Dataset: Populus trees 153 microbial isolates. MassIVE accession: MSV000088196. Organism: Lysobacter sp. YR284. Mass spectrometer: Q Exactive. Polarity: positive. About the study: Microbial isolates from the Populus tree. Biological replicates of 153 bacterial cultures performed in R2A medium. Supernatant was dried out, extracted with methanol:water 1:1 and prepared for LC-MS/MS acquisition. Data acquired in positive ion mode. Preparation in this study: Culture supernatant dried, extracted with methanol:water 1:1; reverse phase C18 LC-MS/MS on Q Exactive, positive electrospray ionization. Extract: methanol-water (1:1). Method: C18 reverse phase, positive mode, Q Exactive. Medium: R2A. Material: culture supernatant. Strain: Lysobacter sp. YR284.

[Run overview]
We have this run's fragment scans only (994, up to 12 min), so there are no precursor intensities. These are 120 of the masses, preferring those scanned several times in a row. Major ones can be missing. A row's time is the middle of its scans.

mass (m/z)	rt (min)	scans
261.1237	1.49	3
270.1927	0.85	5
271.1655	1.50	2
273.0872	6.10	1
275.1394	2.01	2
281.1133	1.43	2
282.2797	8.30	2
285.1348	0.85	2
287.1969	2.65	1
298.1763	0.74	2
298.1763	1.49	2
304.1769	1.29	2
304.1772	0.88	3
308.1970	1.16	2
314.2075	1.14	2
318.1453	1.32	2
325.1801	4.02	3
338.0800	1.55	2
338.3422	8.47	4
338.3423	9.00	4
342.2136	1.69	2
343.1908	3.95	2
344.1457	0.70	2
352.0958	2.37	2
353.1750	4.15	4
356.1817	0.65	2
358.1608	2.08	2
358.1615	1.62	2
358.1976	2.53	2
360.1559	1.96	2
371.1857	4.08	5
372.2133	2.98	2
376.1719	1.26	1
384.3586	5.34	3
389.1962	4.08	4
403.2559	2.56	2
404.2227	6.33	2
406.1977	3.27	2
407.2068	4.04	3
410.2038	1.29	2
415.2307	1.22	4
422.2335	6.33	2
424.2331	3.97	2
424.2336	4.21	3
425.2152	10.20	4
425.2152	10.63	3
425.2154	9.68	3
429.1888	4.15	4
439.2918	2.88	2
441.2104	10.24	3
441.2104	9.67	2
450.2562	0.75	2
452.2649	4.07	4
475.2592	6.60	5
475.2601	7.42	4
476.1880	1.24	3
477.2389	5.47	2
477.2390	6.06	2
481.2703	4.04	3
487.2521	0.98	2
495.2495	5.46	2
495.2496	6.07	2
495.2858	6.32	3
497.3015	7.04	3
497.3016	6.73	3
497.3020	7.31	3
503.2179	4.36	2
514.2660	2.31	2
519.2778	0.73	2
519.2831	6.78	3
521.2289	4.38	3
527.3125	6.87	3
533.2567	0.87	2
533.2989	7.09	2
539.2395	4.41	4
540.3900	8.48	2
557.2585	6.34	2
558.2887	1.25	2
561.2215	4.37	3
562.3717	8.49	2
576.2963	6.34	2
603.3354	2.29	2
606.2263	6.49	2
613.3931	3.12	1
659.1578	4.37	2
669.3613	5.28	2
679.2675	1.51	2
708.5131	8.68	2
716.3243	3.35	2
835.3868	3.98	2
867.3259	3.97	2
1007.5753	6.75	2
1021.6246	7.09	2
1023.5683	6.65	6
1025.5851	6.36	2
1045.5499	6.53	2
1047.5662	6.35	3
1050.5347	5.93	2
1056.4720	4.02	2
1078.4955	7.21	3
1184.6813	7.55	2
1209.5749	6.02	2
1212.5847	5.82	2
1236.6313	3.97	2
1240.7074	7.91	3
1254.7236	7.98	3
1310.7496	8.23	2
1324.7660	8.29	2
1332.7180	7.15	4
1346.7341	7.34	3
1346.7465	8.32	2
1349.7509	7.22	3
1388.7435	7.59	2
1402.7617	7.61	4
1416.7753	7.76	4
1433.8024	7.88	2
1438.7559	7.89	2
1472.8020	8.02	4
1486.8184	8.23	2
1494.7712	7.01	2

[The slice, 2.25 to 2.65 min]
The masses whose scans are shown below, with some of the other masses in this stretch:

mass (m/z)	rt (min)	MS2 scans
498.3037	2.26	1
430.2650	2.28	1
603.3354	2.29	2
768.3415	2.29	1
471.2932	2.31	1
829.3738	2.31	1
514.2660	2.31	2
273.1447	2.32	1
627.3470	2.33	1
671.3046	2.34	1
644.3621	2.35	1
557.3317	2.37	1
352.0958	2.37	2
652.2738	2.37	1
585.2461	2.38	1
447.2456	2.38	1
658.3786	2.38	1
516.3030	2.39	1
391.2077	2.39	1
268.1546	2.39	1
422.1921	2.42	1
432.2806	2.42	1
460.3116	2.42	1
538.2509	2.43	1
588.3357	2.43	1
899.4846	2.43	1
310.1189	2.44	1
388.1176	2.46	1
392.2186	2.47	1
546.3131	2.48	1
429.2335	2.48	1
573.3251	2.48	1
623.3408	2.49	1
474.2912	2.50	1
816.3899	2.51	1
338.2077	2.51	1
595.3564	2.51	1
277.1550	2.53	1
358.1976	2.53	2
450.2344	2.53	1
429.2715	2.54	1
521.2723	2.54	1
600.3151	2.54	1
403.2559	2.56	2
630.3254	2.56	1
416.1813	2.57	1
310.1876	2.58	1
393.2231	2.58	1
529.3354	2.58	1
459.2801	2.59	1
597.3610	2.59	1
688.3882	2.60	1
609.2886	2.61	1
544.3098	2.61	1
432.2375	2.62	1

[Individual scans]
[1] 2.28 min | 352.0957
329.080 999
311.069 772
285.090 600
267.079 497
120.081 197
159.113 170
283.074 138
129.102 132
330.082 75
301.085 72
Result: Small ions: 129.102 C6H13N2O+, 120.081 C8H10N+. Possible markers: 120.081 (phenylalanine immonium).

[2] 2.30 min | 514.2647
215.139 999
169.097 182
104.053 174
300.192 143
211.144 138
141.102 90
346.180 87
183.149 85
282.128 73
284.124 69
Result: Small ions: 169.097 C8H13N2O2+, 141.102 C7H13N2O+.

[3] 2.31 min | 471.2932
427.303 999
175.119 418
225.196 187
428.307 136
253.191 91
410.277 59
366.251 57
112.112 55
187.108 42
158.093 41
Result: Neutral losses: CO2 to 427.303. Small ions: 112.112 C7H14N+.

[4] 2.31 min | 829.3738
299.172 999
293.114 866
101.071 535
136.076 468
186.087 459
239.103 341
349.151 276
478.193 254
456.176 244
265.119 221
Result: Likely formula C38H52N8O13 ([M+H]+, ion C38H53N8O13+). Likely class: Polypeptides.
Peak formulas, by exact mass:
  m/z 456.176 C23H26N3O7+
  m/z 299.172 C13H23N4O4+
  m/z 293.114 C14H17N2O5+
  m/z 239.103 C11H15N2O4+
  m/z 186.087 C7H12N3O3+
  m/z 136.076 C8H10NO+
  m/z 101.071 C4H9N2O+

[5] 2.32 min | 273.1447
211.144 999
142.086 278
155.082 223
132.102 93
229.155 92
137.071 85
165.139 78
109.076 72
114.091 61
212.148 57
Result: Likely formula C12H20N2O5 ([M+H]+, ion C12H21N2O5+). Likely class: Carboxylic acids and derivatives.
Peak formulas, by exact mass:
  m/z 229.155 C11H21N2O3+ (loss of CO2)
  m/z 211.144 C11H19N2O2+ (loss of CH2O3)
  m/z 165.139 C10H17N2+
  m/z 155.082 C7H11N2O2+
  m/z 142.086 C7H12NO2+
  m/z 137.071 C7H9N2O+
  m/z 132.102 C6H14NO2+
  m/z 114.091 C6H12NO+
  m/z 109.076 C6H9N2+

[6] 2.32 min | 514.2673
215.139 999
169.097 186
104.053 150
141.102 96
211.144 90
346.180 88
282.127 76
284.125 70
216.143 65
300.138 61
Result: Small ions: 169.097 C8H13N2O2+, 141.102 C7H13N2O+.

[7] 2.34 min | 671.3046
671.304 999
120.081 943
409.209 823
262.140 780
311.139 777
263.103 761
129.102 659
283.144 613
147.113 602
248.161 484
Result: Small ions: 147.113 C6H15N2O2+, 129.102 C6H13N2O+, 120.081 C8H10N+. Possible markers: 120.081 (phenylalanine immonium).

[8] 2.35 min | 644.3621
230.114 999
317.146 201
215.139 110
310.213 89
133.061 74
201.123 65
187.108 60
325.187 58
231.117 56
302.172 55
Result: Tentative composition C28H50N7O10+.
Peak formulas, by exact mass:
  m/z 325.187 C15H25N4O4+
  m/z 317.146 C12H21N4O6+
  m/z 310.213 C16H28N3O3+
  m/z 230.114 C9H16N3O4+
  m/z 215.139 C10H19N2O3+
  m/z 201.123 C9H17N2O3+
  m/z 187.108 C8H15N2O3+
  m/z 133.061 C4H9N2O3+

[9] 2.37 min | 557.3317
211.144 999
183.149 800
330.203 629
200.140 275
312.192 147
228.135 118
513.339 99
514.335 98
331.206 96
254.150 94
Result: Tentative composition C25H45N6O8+. A better scan would help confirm this.
Peak formulas, by exact mass:
  m/z 513.339 C24H45N6O6+ (loss of CO2)
  m/z 330.203 C15H28N3O5+
  m/z 312.192 C15H26N3O4+
  m/z 254.150 C12H20N3O3+
  m/z 228.135 C10H18N3O3+
  m/z 211.144 C11H19N2O2+
  m/z 200.140 C9H18N3O2+
  m/z 183.149 C10H19N2O+

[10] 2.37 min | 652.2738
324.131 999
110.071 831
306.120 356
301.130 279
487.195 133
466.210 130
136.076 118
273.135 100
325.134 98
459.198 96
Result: Small ions: 136.076 C8H10NO+, 110.071 C5H8N3+. Possible markers: 110.071 (histidine immonium).

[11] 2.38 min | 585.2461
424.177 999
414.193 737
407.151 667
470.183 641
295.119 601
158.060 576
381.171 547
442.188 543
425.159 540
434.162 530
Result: Likely formula C31H32N6O6 ([M+H]+, ion C31H33N6O6+).
Peak formulas, by exact mass:
  m/z 470.183 C26H24N5O4+
  m/z 442.188 C25H24N5O3+
  m/z 425.159 C22H23N3O6+•
  m/z 295.119 C16H15N4O2+
  m/z 158.060 C10H8NO+

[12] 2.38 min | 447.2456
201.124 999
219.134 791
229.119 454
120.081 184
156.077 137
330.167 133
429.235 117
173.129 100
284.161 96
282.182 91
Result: Likely formula C19H34N4O8 ([M+H]+, ion C19H35N4O8+).
Peak formulas, by exact mass:
  m/z 429.235 C19H33N4O7+ (loss of H2O)
  m/z 330.167 C14H24N3O6+
  m/z 284.161 C13H22N3O4+
  m/z 282.182 C14H24N3O3+
  m/z 229.119 C10H17N2O4+
  m/z 219.134 C9H19N2O4+
  m/z 201.124 C9H17N2O3+
  m/z 173.129 C8H17N2O2+
  m/z 156.077 C6H10N3O2+
  m/z 120.081 C8H10N+

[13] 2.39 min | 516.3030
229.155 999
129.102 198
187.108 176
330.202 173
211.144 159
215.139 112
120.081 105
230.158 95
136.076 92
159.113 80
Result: Likely formula C23H41N5O8 ([M+H]+, ion C23H42N5O8+).
Peak formulas, by exact mass:
  m/z 330.202 C15H28N3O5+
  m/z 229.155 C11H21N2O3+
  m/z 215.139 C10H19N2O3+
  m/z 211.144 C11H19N2O2+
  m/z 187.108 C8H15N2O3+
  m/z 159.113 C7H15N2O2+
  m/z 136.076 C8H10NO+
  m/z 129.102 C6H13N2O+
  m/z 120.081 C8H10N+

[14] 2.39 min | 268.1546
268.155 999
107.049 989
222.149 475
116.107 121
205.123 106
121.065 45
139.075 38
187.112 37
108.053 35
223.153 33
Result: Likely formula C14H21NO4 ([M+H]+, ion C14H22NO4+).
Peak formulas, by exact mass:
  m/z 268.155 C14H22NO4+ (precursor)
  m/z 222.149 C13H20NO2+ (loss of CH2O2)
  m/z 205.123 C13H17O2+ (loss of CH5NO2)
  m/z 121.065 C8H9O+
  m/z 116.107 C6H14NO+
  m/z 107.049 C7H7O+

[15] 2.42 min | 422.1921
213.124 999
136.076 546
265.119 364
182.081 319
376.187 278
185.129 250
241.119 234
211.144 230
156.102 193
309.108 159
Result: Likely formula C20H27N3O7 ([M+H]+, ion C20H28N3O7+).
Peak formulas, by exact mass:
  m/z 376.187 C19H26N3O5+ (loss of CH2O2)
  m/z 309.108 C14H17N2O6+
  m/z 265.119 C13H17N2O4+
  m/z 241.119 C11H17N2O4+
  m/z 213.124 C10H17N2O3+
  m/z 211.144 C11H19N2O2+
  m/z 185.129 C9H17N2O2+
  m/z 182.081 C9H12NO3+
  m/z 156.102 C8H14NO2+
  m/z 136.076 C8H10NO+

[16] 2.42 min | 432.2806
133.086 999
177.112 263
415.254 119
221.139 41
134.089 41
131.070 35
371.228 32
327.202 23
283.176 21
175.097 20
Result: [M+NH4]+ of C18H38O10: Nonaethylene glycol, OCCOCCOCCOCCOCCOCCOCCOCCOCCO. Likely class: Organooxygen compounds.
Peak formulas, by exact mass:
  m/z 415.254 C18H39O10+ (loss of NH3)
  m/z 221.139 C10H21O5+ from *CCOCCOCCOCCOCCO
  m/z 177.112 C8H17O4+ from *CCOCCOCCOCCO
  m/z 133.086 C6H13O3+ from *CCOCCOCCO
Candidates for C18H38O10 [M+NH4]+, with the chance of each:
  Nonaethylene glycol, OCCOCCOCCOCCOCCOCCOCCOCCOCCO, p=0.92
  none of these, p=0.08

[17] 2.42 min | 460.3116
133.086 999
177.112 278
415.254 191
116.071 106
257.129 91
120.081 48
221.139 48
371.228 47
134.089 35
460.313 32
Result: Likely formula C20H42O10 ([M+NH4]+, ion C20H46NO10+). Likely class: Organooxygen compounds.
Peak formulas, by exact mass:
  m/z 460.313 C20H46NO10+ (precursor)
  m/z 415.254 C18H39O10+ (loss of C2H7N)
  m/z 371.228 C16H35O9+ (loss of C4H11NO)
  m/z 221.139 C10H21O5+
  m/z 177.112 C8H17O4+
  m/z 133.086 C6H13O3+

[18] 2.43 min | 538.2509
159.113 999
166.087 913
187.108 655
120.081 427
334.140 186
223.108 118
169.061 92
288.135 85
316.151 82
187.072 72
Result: Likely formula C24H35N5O9 ([M+H]+, ion C24H36N5O9+). Likely class: Polypeptides.
Peak formulas, by exact mass:
  m/z 334.140 C16H20N3O5+
  m/z 316.151 C13H22N3O6+
  m/z 288.135 C15H18N3O3+
  m/z 223.108 C11H15N2O3+
  m/z 187.108 C8H15N2O3+
  m/z 187.072 C7H11N2O4+
  m/z 169.061 C7H9N2O3+
  m/z 166.087 C9H12NO2+
  m/z 159.113 C7H15N2O2+
  m/z 120.081 C8H10N+

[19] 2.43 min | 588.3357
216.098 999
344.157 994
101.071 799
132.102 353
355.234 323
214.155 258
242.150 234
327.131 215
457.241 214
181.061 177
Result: Likely formula C25H45N7O9 ([M+H]+, ion C25H46N7O9+). Likely class: Carboxylic acids and derivatives.
Peak formulas, by exact mass:
  m/z 457.241 C19H33N6O7+
  m/z 344.157 C13H22N5O6+
  m/z 327.131 C13H19N4O6+
  m/z 242.150 C11H20N3O3+
  m/z 216.098 C8H14N3O4+
  m/z 214.155 C10H20N3O2+
  m/z 181.061 C8H9N2O3+
  m/z 132.102 C6H14NO2+
  m/z 101.071 C4H9N2O+

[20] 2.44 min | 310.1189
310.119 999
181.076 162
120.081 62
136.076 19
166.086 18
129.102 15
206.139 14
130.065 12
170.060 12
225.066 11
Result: Tentative composition C17H16N3O3+.
Peak formulas, by exact mass:
  m/z 310.119 C17H16N3O3+ (precursor)
  m/z 225.066 C13H9N2O2+ (loss of C4H7NO)
  m/z 181.076 C12H9N2+
  m/z 170.060 C11H8NO+
  m/z 166.086 C9H12NO2+
  m/z 136.076 C8H10NO+
  m/z 130.065 C9H8N+
  m/z 120.081 C8H10N+

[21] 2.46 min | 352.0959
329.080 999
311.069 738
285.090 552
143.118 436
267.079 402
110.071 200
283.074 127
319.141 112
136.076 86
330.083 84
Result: Small ions: 143.118 C7H15N2O+, 136.076 C8H10NO+, 110.071 C5H8N3+. Possible markers: 110.071 (histidine immonium).

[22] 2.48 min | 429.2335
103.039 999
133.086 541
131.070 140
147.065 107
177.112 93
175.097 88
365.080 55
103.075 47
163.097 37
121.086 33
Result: Tentative composition C18H37O11+.
Peak formulas, by exact mass:
  m/z 177.112 C8H17O4+
  m/z 175.097 C8H15O4+
  m/z 147.065 C6H11O4+
  m/z 133.086 C6H13O3+
  m/z 131.070 C6H11O3+
  m/z 103.075 C5H11O2+
  m/z 103.039 C4H7O3+

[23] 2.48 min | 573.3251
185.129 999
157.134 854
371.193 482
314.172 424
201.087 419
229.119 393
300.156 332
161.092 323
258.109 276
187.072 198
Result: Tentative composition C25H45N6O9+.
Peak formulas, by exact mass:
  m/z 371.193 C16H27N4O6+
  m/z 314.172 C14H24N3O5+
  m/z 300.156 C13H22N3O5+
  m/z 258.109 C10H16N3O5+
  m/z 229.119 C10H17N2O4+
  m/z 201.087 C8H13N2O4+
  m/z 187.072 C7H11N2O4+
  m/z 185.129 C9H17N2O2+
  m/z 161.092 C6H13N2O3+
  m/z 157.134 C8H17N2O+

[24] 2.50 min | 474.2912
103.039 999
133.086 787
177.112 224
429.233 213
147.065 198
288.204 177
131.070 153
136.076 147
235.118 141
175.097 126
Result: Likely formula C20H40O11 ([M+NH4]+, ion C20H44NO11+).
Peak formulas, by exact mass:
  m/z 429.233 C18H37O11+ (loss of C2H7N)
  m/z 235.118 C10H19O6+
  m/z 177.112 C8H17O4+
  m/z 175.097 C8H15O4+
  m/z 147.065 C6H11O4+
  m/z 133.086 C6H13O3+
  m/z 131.070 C6H11O3+
  m/z 103.039 C4H7O3+

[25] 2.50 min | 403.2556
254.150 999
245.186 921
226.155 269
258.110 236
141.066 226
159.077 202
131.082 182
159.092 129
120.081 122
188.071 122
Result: Likely formula C18H34N4O6 ([M+H]+, ion C18H35N4O6+). Likely class: Polypeptides.
Peak formulas, by exact mass:
  m/z 258.110 C12H18O6+•
  m/z 254.150 C12H20N3O3+
  m/z 245.186 C12H25N2O3+
  m/z 226.155 C11H20N3O2+
  m/z 188.071 C11H10NO2+
  m/z 159.092 C10H11N2+
  m/z 159.077 C6H11N2O3+
  m/z 141.066 C6H9N2O2+
  m/z 131.082 C5H11N2O2+
  m/z 120.081 C8H10N+

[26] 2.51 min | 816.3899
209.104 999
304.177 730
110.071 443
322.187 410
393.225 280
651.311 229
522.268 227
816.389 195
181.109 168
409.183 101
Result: Small ions: 110.071 C5H8N3+. Possible markers: 110.071 (histidine immonium).

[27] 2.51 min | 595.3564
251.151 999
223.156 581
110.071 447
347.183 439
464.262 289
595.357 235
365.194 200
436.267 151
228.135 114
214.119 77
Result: Likely formula C27H46N8O7 ([M+H]+, ion C27H47N8O7+).
Peak formulas, by exact mass:
  m/z 595.357 C27H47N8O7+ (precursor)
  m/z 464.262 C21H34N7O5+
  m/z 436.267 C20H34N7O4+
  m/z 365.194 C16H25N6O4+
  m/z 347.183 C16H23N6O3+
  m/z 251.151 C12H19N4O2+
  m/z 228.135 C10H18N3O3+
  m/z 223.156 C11H19N4O+
  m/z 214.119 C9H16N3O3+
  m/z 110.071 C5H8N3+

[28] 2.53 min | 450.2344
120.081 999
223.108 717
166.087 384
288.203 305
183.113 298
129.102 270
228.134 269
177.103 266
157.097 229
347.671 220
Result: Likely formula C21H31N5O6 ([M+H]+, ion C21H32N5O6+).
Peak formulas, by exact mass:
  m/z 288.203 C12H26N5O3+
  m/z 228.134 C10H18N3O3+
  m/z 223.108 C11H15N2O3+
  m/z 183.113 C9H15N2O2+
  m/z 177.103 C10H13N2O+
  m/z 166.087 C9H12NO2+
  m/z 157.097 C7H13N2O2+
  m/z 129.102 C6H13N2O+
  m/z 120.081 C8H10N+

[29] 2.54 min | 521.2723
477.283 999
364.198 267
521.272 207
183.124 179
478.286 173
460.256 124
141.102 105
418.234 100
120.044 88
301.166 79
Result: Tentative composition C24H37N6O7+.
Peak formulas, by exact mass:
  m/z 521.272 C24H37N6O7+ (precursor)
  m/z 477.283 C23H37N6O5+ (loss of CO2)
  m/z 460.256 C23H34N5O5+ (loss of CH3NO2)
  m/z 418.234 C22H32N3O5+
  m/z 364.198 C17H26N5O4+
  m/z 301.166 C16H21N4O2+
  m/z 183.124 C8H15N4O+
  m/z 141.102 C7H13N2O+
  m/z 120.044 C7H6NO+

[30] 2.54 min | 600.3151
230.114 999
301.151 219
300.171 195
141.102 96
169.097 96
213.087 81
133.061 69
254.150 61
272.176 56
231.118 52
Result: Small ions: 169.097 C8H13N2O2+, 141.102 C7H13N2O+.

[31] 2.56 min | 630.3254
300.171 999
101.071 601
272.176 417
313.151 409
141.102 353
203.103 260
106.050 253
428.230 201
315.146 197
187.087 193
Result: Likely formula C30H43N7O8 ([M+H]+, ion C30H44N7O8+). Likely class: Polypeptides.
Peak formulas, by exact mass:
  m/z 315.146 C16H19N4O3+
  m/z 313.151 C13H21N4O5+
  m/z 300.171 C17H22N3O2+
  m/z 272.176 C16H22N3O+
  m/z 203.103 C8H15N2O4+
  m/z 187.087 C11H11N2O+
  m/z 141.102 C7H13N2O+
  m/z 106.050 C3H8NO3+
  m/z 101.071 C4H9N2O+

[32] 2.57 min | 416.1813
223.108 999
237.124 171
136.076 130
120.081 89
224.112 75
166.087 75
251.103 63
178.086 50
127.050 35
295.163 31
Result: [M+H]+ of C21H25N3O6; a weak lead is Ser-Tyr-Phe, NC(CO)C(=O)NC(Cc1ccc(O)cc1)C(=O)NC(Cc1ccccc1)C(=O)O or something close to it.
Peak formulas, by exact mass:
  m/z 251.103 C12H15N2O4+
  m/z 237.124 C12H17N2O3+
  m/z 223.108 C11H15N2O3+
  m/z 178.086 C10H12NO2+
  m/z 166.087 C9H12NO2+
  m/z 136.076 C8H10NO+
  m/z 120.081 C8H10N+

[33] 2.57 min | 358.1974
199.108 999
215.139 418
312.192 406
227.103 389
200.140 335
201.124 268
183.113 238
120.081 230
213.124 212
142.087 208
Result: Likely formula C16H27N3O6 ([M+H]+, ion C16H28N3O6+). Likely class: Carboxylic acids and derivatives.
Peak formulas, by exact mass:
  m/z 312.192 C15H26N3O4+ (loss of CH2O2)
  m/z 227.103 C10H15N2O4+
  m/z 215.139 C10H19N2O3+
  m/z 213.124 C10H17N2O3+
  m/z 201.124 C9H17N2O3+
  m/z 200.140 C9H18N3O2+
  m/z 199.108 C9H15N2O3+
  m/z 183.113 C9H15N2O2+
  m/z 142.087 C7H12NO2+
  m/z 120.081 C8H10N+

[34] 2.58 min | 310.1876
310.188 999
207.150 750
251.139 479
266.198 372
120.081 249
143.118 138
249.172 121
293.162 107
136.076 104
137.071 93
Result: Likely formula C14H23N5O3 ([M+H]+, ion C14H24N5O3+).
Peak formulas, by exact mass:
  m/z 310.188 C14H24N5O3+ (precursor)
  m/z 293.162 C14H21N4O3+ (loss of NH3)
  m/z 266.198 C13H24N5O+ (loss of CO2)
  m/z 251.139 C13H19N2O3+ (loss of CH5N3)
  m/z 249.172 C13H21N4O+ (loss of CH3NO2)
  m/z 207.150 C12H19N2O+
  m/z 143.118 C7H15N2O+
  m/z 137.071 C7H9N2O+
  m/z 136.076 C8H10NO+
  m/z 120.081 C8H10N+

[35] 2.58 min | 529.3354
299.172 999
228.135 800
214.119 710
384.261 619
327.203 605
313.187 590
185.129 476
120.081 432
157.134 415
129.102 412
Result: Likely formula C24H44N6O7 ([M+H]+, ion C24H45N6O7+).
Peak formulas, by exact mass:
  m/z 384.261 C18H34N5O4+
  m/z 327.203 C15H27N4O4+
  m/z 313.187 C14H25N4O4+
  m/z 299.172 C13H23N4O4+
  m/z 228.135 C10H18N3O3+
  m/z 214.119 C9H16N3O3+
  m/z 185.129 C9H17N2O2+
  m/z 157.134 C8H17N2O+
  m/z 129.102 C6H13N2O+
  m/z 120.081 C8H10N+

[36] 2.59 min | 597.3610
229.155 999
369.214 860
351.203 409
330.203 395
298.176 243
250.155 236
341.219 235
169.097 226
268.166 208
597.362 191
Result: Likely formula C28H48N6O8 ([M+H]+, ion C28H49N6O8+). Likely class: Polypeptides.
Peak formulas, by exact mass:
  m/z 597.362 C28H49N6O8+ (precursor)
  m/z 369.214 C17H29N4O5+
  m/z 351.203 C17H27N4O4+
  m/z 341.219 C16H29N4O4+
  m/z 330.203 C15H28N3O5+
  m/z 298.176 C14H24N3O4+
  m/z 268.166 C13H22N3O3+
  m/z 250.155 C13H20N3O2+
  m/z 229.155 C11H21N2O3+
  m/z 169.097 C8H13N2O2+

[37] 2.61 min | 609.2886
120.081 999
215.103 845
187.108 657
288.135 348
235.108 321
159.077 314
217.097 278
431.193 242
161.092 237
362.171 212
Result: Small ions: 161.092 C6H13N2O3+, 159.077 C6H11N2O3+, 120.081 C8H10N+. Possible markers: 120.081 (phenylalanine immonium). Formula candidates: C27H41N6O10+, score 0.18.

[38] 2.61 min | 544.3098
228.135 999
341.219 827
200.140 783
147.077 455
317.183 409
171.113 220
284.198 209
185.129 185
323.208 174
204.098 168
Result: Likely formula C23H41N7O8 ([M+H]+, ion C23H42N7O8+).
Peak formulas, by exact mass:
  m/z 323.208 C16H27N4O3+
  m/z 317.183 C13H25N4O5+
  m/z 284.198 C14H26N3O3+
  m/z 228.135 C10H18N3O3+
  m/z 204.098 C7H14N3O4+
  m/z 200.140 C9H18N3O2+
  m/z 185.129 C9H17N2O2+
  m/z 171.113 C8H15N2O2+
  m/z 147.077 C5H11N2O3+

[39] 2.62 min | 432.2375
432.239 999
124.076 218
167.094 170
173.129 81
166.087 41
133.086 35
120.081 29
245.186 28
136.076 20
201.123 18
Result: Small ions: 173.129 C8H17N2O2+, 166.087 C9H12NO2+, 136.076 C8H10NO+, 133.086 C6H13O3+, 124.076 C7H10NO+, 120.081 C8H10N+. Possible markers: 133.086 (polyethylene glycol unit).

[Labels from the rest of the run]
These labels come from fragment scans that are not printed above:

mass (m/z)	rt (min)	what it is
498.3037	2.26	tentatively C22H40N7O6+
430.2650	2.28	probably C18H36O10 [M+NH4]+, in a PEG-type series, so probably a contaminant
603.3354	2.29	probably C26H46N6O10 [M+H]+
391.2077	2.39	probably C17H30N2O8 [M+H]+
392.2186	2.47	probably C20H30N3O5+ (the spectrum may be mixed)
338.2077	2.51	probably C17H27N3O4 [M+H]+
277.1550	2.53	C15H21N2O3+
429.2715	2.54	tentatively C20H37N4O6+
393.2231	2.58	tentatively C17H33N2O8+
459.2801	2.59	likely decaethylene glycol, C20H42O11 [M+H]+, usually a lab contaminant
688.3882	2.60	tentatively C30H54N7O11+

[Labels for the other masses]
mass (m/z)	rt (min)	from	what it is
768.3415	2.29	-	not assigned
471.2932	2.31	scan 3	not assigned
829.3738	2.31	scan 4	probably C38H52N8O13 [M+H]+
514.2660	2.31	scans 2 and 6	not assigned
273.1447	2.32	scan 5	probably C12H20N2O5 [M+H]+
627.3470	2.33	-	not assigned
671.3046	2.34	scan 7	not assigned
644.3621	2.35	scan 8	tentatively C28H50N7O10+
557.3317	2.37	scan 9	tentatively C25H45N6O8+
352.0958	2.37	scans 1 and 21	not assigned
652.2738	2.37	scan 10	not assigned
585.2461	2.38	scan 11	probably C31H32N6O6 [M+H]+
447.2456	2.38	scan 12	probably C19H34N4O8 [M+H]+
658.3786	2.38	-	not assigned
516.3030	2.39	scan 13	probably C23H41N5O8 [M+H]+
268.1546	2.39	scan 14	probably C14H21NO4 [M+H]+
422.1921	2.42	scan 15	probably C20H27N3O7 [M+H]+
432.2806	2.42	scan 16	Nonaethylene glycol, C18H38O10 [M+NH4]+, usually a lab contaminant
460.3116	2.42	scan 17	probably C20H42O10 [M+NH4]+
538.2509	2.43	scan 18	probably C24H35N5O9 [M+H]+
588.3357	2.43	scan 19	probably C25H45N7O9 [M+H]+
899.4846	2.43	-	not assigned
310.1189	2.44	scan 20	tentatively C17H16N3O3+
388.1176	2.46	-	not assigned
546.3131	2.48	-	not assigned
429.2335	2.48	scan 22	tentatively C18H37O11+
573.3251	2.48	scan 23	tentatively C25H45N6O9+
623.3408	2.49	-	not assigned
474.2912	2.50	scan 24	probably C20H40O11 [M+NH4]+, in a PEG-type series, so probably a contaminant
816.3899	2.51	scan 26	not assigned
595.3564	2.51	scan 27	probably C27H46N8O7 [M+H]+
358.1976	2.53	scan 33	probably C16H27N3O6 [M+H]+
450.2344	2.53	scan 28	probably C21H31N5O6 [M+H]+
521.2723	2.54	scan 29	tentatively C24H37N6O7+
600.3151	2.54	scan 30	not assigned
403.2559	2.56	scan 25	probably C18H34N4O6 [M+H]+
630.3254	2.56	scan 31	probably C30H43N7O8 [M+H]+
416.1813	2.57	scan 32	tentatively Ser-Tyr-Phe or an isomer, C21H25N3O6 [M+H]+
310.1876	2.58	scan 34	probably C14H23N5O3 [M+H]+
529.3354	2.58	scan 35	probably C24H44N6O7 [M+H]+
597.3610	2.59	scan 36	probably C28H48N6O8 [M+H]+
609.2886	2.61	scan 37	not assigned
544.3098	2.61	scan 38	probably C23H41N7O8 [M+H]+
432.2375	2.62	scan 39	not assigned